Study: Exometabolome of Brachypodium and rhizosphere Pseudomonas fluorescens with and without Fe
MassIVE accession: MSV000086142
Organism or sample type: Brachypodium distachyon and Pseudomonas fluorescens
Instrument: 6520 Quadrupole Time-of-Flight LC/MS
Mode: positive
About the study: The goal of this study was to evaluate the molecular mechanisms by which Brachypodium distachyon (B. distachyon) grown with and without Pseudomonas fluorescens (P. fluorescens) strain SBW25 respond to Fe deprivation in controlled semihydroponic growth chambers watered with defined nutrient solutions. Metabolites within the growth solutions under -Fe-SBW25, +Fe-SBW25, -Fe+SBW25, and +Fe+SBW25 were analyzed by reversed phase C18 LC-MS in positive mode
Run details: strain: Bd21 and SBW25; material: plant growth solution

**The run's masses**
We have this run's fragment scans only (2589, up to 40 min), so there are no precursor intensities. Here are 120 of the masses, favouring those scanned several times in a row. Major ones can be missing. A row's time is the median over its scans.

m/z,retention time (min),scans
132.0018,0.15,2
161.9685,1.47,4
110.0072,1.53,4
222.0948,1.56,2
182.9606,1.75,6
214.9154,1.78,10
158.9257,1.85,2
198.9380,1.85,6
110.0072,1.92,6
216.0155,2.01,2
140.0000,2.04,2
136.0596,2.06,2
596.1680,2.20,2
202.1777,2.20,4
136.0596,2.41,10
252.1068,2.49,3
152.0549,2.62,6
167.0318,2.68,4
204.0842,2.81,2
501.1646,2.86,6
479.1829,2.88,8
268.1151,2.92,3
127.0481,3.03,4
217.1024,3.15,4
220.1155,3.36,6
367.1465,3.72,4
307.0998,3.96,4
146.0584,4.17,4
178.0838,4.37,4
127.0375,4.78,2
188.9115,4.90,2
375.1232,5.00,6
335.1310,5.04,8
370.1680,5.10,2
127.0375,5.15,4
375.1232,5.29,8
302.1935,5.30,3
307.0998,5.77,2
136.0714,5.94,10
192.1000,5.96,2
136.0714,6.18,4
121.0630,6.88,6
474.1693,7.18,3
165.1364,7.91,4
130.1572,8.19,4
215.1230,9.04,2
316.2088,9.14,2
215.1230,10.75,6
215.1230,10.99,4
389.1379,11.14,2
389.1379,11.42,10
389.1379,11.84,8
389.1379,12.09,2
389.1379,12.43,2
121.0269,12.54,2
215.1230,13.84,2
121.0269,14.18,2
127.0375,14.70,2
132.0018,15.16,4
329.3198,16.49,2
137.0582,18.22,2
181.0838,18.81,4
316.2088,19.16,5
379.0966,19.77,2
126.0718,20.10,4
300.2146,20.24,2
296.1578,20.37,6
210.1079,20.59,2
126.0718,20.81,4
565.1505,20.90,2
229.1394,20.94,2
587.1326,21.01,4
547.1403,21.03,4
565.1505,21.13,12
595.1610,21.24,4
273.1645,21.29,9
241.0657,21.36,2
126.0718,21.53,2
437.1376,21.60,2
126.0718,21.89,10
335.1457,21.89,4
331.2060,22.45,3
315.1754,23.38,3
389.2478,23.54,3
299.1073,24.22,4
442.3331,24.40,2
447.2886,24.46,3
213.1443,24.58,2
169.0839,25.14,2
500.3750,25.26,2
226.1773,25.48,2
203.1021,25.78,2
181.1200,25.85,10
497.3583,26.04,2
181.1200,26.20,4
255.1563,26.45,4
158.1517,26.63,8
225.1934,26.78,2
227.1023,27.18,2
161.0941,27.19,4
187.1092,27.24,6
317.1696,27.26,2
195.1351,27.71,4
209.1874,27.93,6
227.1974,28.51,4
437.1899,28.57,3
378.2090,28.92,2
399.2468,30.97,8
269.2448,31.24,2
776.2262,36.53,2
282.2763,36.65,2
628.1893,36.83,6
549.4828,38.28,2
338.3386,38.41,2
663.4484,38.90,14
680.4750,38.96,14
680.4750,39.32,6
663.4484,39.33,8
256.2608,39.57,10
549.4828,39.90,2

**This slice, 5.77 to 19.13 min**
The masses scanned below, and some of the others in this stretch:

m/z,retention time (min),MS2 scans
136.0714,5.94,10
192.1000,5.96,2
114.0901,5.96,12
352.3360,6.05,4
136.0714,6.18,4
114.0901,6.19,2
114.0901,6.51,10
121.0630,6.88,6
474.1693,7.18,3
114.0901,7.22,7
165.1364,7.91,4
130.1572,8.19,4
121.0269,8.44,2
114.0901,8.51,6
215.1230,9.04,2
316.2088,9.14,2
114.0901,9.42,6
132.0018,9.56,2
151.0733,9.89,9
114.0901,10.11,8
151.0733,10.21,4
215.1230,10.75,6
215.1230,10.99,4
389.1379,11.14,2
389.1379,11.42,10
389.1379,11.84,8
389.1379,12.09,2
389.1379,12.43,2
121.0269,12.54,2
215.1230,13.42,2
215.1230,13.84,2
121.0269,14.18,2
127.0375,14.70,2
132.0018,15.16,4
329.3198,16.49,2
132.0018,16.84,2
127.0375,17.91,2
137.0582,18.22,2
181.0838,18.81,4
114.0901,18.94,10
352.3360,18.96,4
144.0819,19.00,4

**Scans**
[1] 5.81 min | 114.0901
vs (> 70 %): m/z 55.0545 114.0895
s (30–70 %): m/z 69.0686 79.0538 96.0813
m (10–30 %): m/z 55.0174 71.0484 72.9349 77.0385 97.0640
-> Composition C6H12NO+; not identified further. Confidence 1.00.
Peak formulas, by exact mass: 114.0895 precursor | 97.0640 C6H9O+ loss of NH3 | 79.0538 C6H7+ loss of H2O + NH3 | 71.0484 C4H7O+ loss of C2H5N | 69.0686 C5H9+ loss of CH3NO | 55.0545 C4H7+ loss of C2H5NO | 55.0174 C3H3O+ loss of C3H9N

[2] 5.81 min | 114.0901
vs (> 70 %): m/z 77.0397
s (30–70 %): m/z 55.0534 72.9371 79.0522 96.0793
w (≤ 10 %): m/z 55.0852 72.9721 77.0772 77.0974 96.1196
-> Composition C6H12NO+; not identified further. A better scan would help confirm this.

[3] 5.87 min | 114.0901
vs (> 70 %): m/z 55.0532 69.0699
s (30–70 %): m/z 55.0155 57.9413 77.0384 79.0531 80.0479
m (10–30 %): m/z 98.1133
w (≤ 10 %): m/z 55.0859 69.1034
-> Likely formula C6H11NO ([M+H]+, ion C6H12NO+). Confidence 0.83.
Ranked candidates for C6H11NO [M+H]+: Caprolactam, OC1=NCCCCC1 (17%) | Cyclohexanone oxime, ON=C1CCCCC1 (4%) | N-(2,2-dimethylbut-3-enylidene)hydroxylamine, C=CC(C)(C)C=NO (3%) | not listed (76%)
Peak formulas, by exact mass: 80.0479 C5H6N+ | 79.0531 C6H7+ loss of H2O + NH3 | 69.0699 C5H9+ loss of CH3NO | 55.0532 C4H7+ loss of C2H5NO

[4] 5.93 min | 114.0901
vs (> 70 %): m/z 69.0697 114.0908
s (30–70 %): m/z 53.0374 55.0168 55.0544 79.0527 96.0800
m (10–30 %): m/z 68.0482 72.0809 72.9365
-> Composition C6H12NO+; not identified further. Confidence 1.00.
Peak formulas, by exact mass: 114.0908 precursor | 96.0800 C6H10N+ loss of H2O | 79.0527 C6H7+ loss of H2O + NH3 | 72.0809 C4H10N+ loss of C2H2O | 69.0697 C5H9+ loss of CH3NO | 68.0482 C4H6N+ loss of C2H6O | 55.0544 C4H7+ loss of C2H5NO | 55.0168 C3H3O+ loss of C3H9N | 53.0374 C4H5+ loss of C2H7NO

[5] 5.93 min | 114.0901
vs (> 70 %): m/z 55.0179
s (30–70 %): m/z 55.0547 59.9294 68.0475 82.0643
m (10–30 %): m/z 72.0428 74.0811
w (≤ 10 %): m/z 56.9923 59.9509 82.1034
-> Likely formula C6H11NO ([M+H]+, ion C6H12NO+). Confidence 0.87.
Ranked candidates for C6H11NO [M+H]+: 5,5-dimethyl-1-pyrroline N-oxide, CC1(C)CCC=[N+]1[O-] (7%) | (NE)-N-[(E)-3-methylpent-3-en-2-ylidene]hydroxylamine, CC=C(C)C(C)=NO (3%) | not listed (90%)
Peak formulas, by exact mass: 82.0643 C5H8N+ loss of CH4O | 72.0428 C3H6NO+ loss of C3H6 | 55.0547 C4H7+ loss of C2H5NO | 55.0179 C3H3O+ loss of C3H9N

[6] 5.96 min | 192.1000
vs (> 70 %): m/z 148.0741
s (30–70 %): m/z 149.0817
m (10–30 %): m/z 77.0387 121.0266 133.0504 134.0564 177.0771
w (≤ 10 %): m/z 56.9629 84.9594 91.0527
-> Composition C11H14NO2+; not identified further. Confidence 0.92.
Peak formulas, by exact mass: 177.0771 C10H11NO2+• | 149.0817 C9H11NO+• | 148.0741 C9H10NO+ loss of C2H4O | 133.0504 C8H7NO+• | 121.0266 C7H5O2+ loss of C4H9N | 91.0527 C7H7+ | 77.0387 C6H5+

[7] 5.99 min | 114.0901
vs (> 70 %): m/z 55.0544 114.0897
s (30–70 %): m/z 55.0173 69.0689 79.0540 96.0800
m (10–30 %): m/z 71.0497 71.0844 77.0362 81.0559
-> Composition C6H12NO+; not identified further. Confidence 1.00.
Peak formulas, by exact mass: 114.0897 precursor | 96.0800 C6H10N+ loss of H2O | 79.0540 C6H7+ loss of H2O + NH3 | 71.0844 C5H11+ loss of HNCO | 69.0689 C5H9+ loss of CH3NO | 55.0544 C4H7+ loss of C2H5NO | 55.0173 C3H3O+ loss of C3H9N

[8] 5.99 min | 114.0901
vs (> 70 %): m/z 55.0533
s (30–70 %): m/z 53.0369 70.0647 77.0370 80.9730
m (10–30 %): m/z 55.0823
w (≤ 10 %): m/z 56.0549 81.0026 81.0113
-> Likely formula C6H11NO ([M+H]+, ion C6H12NO+). Some main peaks are unassigned, so the spectrum may be mixed.

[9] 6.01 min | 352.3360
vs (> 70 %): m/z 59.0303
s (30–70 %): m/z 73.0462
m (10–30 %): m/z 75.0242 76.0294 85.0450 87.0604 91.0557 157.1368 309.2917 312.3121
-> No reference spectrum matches. No confident formula.

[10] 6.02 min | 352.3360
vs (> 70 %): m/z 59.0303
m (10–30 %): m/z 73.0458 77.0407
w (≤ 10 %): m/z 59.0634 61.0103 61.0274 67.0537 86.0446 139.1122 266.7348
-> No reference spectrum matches. No confident formula. Low-mass fragments fit 67.0537 C5H7+, 61.0274 C2H5O2+.

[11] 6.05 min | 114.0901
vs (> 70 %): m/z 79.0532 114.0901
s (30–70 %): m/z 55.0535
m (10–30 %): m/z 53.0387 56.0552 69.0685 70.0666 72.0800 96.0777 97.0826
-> Likely formula C6H11NO ([M+H]+, ion C6H12NO+). Confidence 0.90.
Ranked candidates: Caprolactam, OC1=NCCCCC1 as [M+H]+ (28%) | Leucine, CC(C)CC(N)C(=O)O as [M+H-H2O]+ (7%) | Cyclohexanone oxime, ON=C1CCCCC1 as [M+H]+ (5%) | not listed (60%)
Peak formulas, by exact mass: 114.0901 precursor | 79.0532 C6H7+ loss of H2O + NH3 | 72.0800 C4H10N+ loss of C2H2O | 69.0685 C5H9+ loss of CH3NO | 55.0535 C4H7+ loss of C2H5NO | 53.0387 C4H5+ loss of C2H7NO

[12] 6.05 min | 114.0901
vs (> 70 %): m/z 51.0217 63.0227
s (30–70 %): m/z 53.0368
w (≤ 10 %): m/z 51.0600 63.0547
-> Composition C6H12NO+; not identified further. Some main peaks are unassigned, so the spectrum may be mixed.

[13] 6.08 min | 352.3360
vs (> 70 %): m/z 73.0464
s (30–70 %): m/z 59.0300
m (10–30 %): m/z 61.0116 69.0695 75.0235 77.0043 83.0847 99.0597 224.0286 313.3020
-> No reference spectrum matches. No confident formula. Low-mass fragments fit 83.0847 C6H11+, 69.0695 C5H9+.

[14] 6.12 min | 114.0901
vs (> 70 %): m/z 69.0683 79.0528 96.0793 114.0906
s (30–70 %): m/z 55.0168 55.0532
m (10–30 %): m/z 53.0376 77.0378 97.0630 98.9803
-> Composition C6H12NO+; not identified further. Confidence 1.00.
Peak formulas, by exact mass: 114.0906 precursor | 97.0630 C6H9O+ loss of NH3 | 96.0793 C6H10N+ loss of H2O | 79.0528 C6H7+ loss of H2O + NH3 | 69.0683 C5H9+ loss of CH3NO | 55.0532 C4H7+ loss of C2H5NO | 55.0168 C3H3O+ loss of C3H9N | 53.0376 C4H5+ loss of C2H7NO

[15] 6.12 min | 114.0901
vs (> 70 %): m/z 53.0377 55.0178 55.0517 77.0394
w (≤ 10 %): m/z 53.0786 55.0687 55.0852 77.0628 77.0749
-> Composition C6H12NO+; not identified further. Confidence 1.00.
Peak formulas, by exact mass: 55.0178 C3H3O+ loss of C3H9N | 53.0377 C4H5+ loss of C2H7NO

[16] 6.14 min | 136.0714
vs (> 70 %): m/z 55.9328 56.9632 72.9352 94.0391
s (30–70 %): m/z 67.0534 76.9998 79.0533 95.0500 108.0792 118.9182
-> Best ion formula, uncertain: C6H11NNaO+. Another ion of the same compound would help confirm this.

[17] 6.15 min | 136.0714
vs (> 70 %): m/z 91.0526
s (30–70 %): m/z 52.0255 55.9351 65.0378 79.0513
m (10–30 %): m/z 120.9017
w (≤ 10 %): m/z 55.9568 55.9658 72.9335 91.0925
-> Best ion formula, uncertain: C6H11NNaO+. Another ion of the same compound would help confirm this.

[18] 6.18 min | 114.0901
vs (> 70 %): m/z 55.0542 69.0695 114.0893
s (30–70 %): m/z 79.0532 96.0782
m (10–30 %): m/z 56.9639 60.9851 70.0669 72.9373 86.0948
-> Likely formula C6H11NO ([M+H]+, ion C6H12NO+). Confidence 0.81.
Ranked candidates: Caprolactam, OC1=NCCCCC1 as [M+H]+ (11%) | Leucine, CC(C)CC(N)C(=O)O as [M+H-H2O]+ (6%) | Cyclohexanone oxime, ON=C1CCCCC1 as [M+H]+ (3%) | not listed (80%)
Peak formulas, by exact mass: 114.0893 precursor | 86.0948 C5H12N+ loss of CO | 79.0532 C6H7+ loss of H2O + NH3 | 69.0695 C5H9+ loss of CH3NO | 55.0542 C4H7+ loss of C2H5NO

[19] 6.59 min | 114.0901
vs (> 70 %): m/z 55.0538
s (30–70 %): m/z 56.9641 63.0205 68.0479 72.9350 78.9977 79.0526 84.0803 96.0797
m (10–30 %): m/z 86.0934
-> Composition C6H12NO+; not identified further. Confidence 0.99.
Ranked candidates for C6H11NO [M+H]+: Caprolactam, OC1=NCCCCC1 (11%) | not listed (89%)
Peak formulas, by exact mass: 96.0797 C6H10N+ loss of H2O | 84.0803 C5H10N+ loss of CH2O | 79.0526 C6H7+ loss of H2O + NH3 | 68.0479 C4H6N+ loss of C2H6O | 55.0538 C4H7+ loss of C2H5NO

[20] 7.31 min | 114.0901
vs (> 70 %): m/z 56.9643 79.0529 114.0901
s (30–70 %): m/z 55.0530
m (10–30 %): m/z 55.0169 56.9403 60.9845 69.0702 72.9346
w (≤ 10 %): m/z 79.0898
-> Composition C6H12NO+; not identified further. Confidence 0.99.
Peak formulas, by exact mass: 114.0901 precursor | 79.0529 C6H7+ loss of H2O + NH3 | 69.0702 C5H9+ loss of CH3NO | 55.0530 C4H7+ loss of C2H5NO | 55.0169 C3H3O+ loss of C3H9N

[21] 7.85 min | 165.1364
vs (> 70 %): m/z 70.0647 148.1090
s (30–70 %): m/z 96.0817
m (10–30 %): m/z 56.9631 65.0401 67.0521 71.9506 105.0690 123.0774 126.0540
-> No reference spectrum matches. No confident formula. Precursor loses NH3 to 148.1090. Low-mass fragments fit 105.0690 C8H9+, 70.0647 C4H8N+. Commonly read as 70.0647 (proline immonium), though other structures fit.

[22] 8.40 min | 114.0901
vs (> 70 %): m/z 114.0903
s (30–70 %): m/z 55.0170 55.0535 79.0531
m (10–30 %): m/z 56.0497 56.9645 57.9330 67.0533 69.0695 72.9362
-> Composition C6H12NO+; not identified further. Confidence 0.99.
Ranked candidates for C6H11NO [M+H]+: Caprolactam, OC1=NCCCCC1 (11%) | not listed (89%)
Peak formulas, by exact mass: 114.0903 precursor | 79.0531 C6H7+ loss of H2O + NH3 | 69.0695 C5H9+ loss of CH3NO | 67.0533 C5H7+ loss of CH5NO | 56.0497 C3H6N+ loss of C3H6O | 55.0535 C4H7+ loss of C2H5NO | 55.0170 C3H3O+ loss of C3H9N

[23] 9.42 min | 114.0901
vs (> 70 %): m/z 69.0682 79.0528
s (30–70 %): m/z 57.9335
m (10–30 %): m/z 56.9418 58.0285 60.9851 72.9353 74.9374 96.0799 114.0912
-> Composition C6H12NO+; not identified further. Confidence 0.99.
Peak formulas, by exact mass: 114.0912 precursor | 96.0799 C6H10N+ loss of H2O | 79.0528 C6H7+ loss of H2O + NH3 | 69.0682 C5H9+ loss of CH3NO | 58.0285 C2H4NO+ loss of C4H8

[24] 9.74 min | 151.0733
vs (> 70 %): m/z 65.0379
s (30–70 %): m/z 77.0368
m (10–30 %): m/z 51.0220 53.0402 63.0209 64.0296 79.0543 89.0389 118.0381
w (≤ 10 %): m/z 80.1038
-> Composition C9H11O2+; not identified further. Confidence 0.94.
Peak formulas, by exact mass: 89.0389 C7H5+ loss of C2H6O2 | 79.0543 C6H7+ loss of C3H4O2 | 65.0379 C5H5+ loss of C4H6O2 | 64.0296 C5H4+• | 51.0220 C4H3+

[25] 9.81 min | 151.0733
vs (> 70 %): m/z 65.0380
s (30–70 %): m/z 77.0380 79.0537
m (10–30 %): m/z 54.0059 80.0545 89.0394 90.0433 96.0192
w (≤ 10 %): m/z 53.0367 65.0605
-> Composition C9H11O2+; not identified further. Confidence 0.94.
Peak formulas, by exact mass: 96.0192 C5H4O2+• | 79.0537 C6H7+ loss of C3H4O2 | 77.0380 C6H5+ loss of C3H6O2 | 65.0380 C5H5+ loss of C4H6O2

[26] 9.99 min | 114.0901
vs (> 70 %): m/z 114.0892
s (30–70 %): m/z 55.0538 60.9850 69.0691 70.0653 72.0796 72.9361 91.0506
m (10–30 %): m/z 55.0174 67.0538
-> Composition C6H12NO+; not identified further. Confidence 0.96.
Ranked candidates: beta-Homovaline, CC(C)C(N)CC(=O)O as [M+H-H2O]+ (14%) | Caprolactam, OC1=NCCCCC1 as [M+H]+ (6%) | not listed (80%)
Peak formulas, by exact mass: 114.0892 precursor | 72.0796 C4H10N+ loss of C2H2O | 70.0653 C4H8N+ loss of C2H4O | 69.0691 C5H9+ loss of CH3NO | 67.0538 C5H7+ loss of CH5NO | 55.0538 C4H7+ loss of C2H5NO | 55.0174 C3H3O+ loss of C3H9N

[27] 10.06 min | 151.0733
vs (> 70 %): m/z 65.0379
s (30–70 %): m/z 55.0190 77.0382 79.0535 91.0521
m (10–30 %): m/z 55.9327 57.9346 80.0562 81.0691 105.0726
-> Composition C9H11O2+; not identified further. Confidence 0.94.
Peak formulas, by exact mass: 81.0691 C6H9+ loss of C3H2O2 | 79.0535 C6H7+ loss of C3H4O2 | 77.0382 C6H5+ loss of C3H6O2 | 65.0379 C5H5+ loss of C4H6O2

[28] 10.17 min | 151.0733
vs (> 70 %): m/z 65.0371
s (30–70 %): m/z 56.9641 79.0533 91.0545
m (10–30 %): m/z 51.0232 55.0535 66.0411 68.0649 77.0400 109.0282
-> Composition C9H11O2+; not identified further. Confidence 0.94.
Peak formulas, by exact mass: 109.0282 C6H5O2+ loss of C3H6 | 91.0545 C7H7+ loss of C2H4O2 | 79.0533 C6H7+ loss of C3H4O2 | 65.0371 C5H5+ loss of C4H6O2 | 55.0535 C4H7+ loss of C5H4O2 | 51.0232 C4H3+

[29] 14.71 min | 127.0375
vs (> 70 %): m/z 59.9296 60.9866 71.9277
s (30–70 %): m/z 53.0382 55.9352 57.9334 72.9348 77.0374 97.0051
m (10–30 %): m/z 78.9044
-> Composition C6H7O3+; not identified further. A better scan would help confirm this. Some main peaks are unassigned, so the spectrum may be mixed.

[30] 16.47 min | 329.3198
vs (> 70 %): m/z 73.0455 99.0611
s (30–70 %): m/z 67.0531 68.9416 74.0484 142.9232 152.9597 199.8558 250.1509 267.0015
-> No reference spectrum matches. No confident formula. Low-mass fragments fit 67.0531 C5H7+.

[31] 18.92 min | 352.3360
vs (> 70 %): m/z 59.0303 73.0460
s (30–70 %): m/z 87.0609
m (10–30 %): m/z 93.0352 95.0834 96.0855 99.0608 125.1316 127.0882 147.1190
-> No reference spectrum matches. No confident formula. Low-mass fragments fit 125.1316 C9H17+.

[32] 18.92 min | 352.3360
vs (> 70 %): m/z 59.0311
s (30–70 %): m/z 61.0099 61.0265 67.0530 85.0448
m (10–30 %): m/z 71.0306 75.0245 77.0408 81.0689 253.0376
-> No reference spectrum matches. No confident formula. Low-mass fragments fit 81.0689 C6H9+, 67.0530 C5H7+.

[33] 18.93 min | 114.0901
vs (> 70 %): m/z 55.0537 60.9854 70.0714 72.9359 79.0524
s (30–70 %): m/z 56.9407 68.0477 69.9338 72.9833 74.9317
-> Composition C6H12NO+; not identified further. Some main peaks are unassigned, so the spectrum may be mixed.

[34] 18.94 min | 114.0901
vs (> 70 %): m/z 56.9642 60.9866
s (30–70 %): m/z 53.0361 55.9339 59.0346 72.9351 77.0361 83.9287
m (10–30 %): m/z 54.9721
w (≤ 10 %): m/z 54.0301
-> Composition C6H12NO+; not identified further. A better scan would help confirm this. Some main peaks are unassigned, so the spectrum may be mixed.

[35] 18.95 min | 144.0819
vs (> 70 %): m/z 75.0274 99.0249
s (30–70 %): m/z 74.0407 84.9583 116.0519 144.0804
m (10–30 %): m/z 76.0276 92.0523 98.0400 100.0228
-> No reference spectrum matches. No confident formula. Precursor loses C2H7N to 99.0249, C2H6O to 98.0400.

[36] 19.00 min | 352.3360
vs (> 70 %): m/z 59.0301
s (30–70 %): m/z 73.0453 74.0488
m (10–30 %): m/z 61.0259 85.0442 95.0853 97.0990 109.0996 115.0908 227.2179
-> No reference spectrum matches. No confident formula. Low-mass fragments fit 109.0996 C8H13+, 95.0853 C7H11+.

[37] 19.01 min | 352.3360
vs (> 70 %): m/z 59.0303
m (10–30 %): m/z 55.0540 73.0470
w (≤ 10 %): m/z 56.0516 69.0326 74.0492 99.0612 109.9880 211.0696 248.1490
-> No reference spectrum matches. No confident formula. Low-mass fragments fit 55.0540 C4H7+.

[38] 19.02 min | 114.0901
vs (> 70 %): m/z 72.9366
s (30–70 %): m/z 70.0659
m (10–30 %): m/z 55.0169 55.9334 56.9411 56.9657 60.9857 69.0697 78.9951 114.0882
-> Best ion formula, uncertain: C6H12NO+. Some main peaks are unassigned, so the spectrum may be mixed.

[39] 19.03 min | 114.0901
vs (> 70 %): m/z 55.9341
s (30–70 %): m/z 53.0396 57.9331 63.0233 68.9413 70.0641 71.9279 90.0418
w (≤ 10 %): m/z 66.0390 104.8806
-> Best ion formula, uncertain: C6H12NO+. Some main peaks are unassigned, so the spectrum may be mixed.

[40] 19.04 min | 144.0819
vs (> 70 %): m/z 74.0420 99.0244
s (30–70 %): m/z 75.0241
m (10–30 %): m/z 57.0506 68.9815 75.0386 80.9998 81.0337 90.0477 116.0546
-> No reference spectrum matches. No confident formula. Precursor loses C2H7N to 99.0244.

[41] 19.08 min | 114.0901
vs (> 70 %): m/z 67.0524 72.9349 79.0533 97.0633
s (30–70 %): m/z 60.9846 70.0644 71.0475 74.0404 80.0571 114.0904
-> Likely formula C6H11NO ([M+H]+, ion C6H12NO+). Some main peaks are unassigned, so the spectrum may be mixed.

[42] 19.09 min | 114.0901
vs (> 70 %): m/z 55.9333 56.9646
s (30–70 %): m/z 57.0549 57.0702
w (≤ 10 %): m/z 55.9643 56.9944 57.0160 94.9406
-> Best ion formula, uncertain: C6H12NO+. A better scan would help confirm this. Some main peaks are unassigned, so the spectrum may be mixed.

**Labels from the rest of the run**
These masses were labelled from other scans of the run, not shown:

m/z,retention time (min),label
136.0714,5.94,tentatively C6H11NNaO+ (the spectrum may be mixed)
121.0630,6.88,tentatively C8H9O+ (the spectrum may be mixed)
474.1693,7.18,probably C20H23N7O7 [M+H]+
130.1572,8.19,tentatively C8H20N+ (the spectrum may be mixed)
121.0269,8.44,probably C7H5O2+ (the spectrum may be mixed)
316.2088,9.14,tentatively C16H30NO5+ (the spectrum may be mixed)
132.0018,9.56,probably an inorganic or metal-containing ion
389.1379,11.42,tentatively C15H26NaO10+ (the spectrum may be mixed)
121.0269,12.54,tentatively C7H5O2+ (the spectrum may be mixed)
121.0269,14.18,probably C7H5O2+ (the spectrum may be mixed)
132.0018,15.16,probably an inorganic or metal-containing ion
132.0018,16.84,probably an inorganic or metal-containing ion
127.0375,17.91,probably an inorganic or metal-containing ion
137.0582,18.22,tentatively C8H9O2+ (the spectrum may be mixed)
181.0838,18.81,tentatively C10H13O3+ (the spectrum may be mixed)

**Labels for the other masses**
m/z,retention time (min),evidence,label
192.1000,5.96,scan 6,C11H14NO2+
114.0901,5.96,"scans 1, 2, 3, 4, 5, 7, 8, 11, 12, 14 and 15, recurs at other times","probably C6H11NO [M+H]+ (perhaps background, or a peak's tail)"
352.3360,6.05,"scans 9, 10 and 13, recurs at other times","unlabelled (perhaps background, or a peak's tail)"
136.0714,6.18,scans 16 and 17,tentatively C6H11NNaO+
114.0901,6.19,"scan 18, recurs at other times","probably C6H11NO [M+H]+ (perhaps background, or a peak's tail)"
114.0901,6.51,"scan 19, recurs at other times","C6H12NO+ (perhaps background, or a peak's tail)"
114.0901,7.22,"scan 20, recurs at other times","C6H12NO+ (perhaps background, or a peak's tail)"
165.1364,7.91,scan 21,unlabelled
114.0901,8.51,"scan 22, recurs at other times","C6H12NO+ (perhaps background, or a peak's tail)"
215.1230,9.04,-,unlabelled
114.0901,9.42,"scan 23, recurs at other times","C6H12NO+ (perhaps background, or a peak's tail)"
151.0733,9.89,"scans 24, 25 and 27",C9H11O2+
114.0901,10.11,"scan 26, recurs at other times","C6H12NO+ (perhaps background, or a peak's tail)"
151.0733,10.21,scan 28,C9H11O2+
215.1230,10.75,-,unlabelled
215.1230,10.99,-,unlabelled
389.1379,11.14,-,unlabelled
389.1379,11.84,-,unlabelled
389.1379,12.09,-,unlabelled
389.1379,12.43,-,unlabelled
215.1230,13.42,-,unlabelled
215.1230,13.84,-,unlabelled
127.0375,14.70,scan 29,probably C6H7O3+ (the spectrum may be mixed)
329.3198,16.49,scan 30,unlabelled
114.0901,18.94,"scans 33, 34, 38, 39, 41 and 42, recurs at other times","probably C6H11NO [M+H]+ (the spectrum may be mixed) (perhaps background, or a peak's tail)"
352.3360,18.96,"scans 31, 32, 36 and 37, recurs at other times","unlabelled (perhaps background, or a peak's tail)"
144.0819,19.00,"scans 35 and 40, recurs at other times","unlabelled (perhaps background, or a peak's tail)"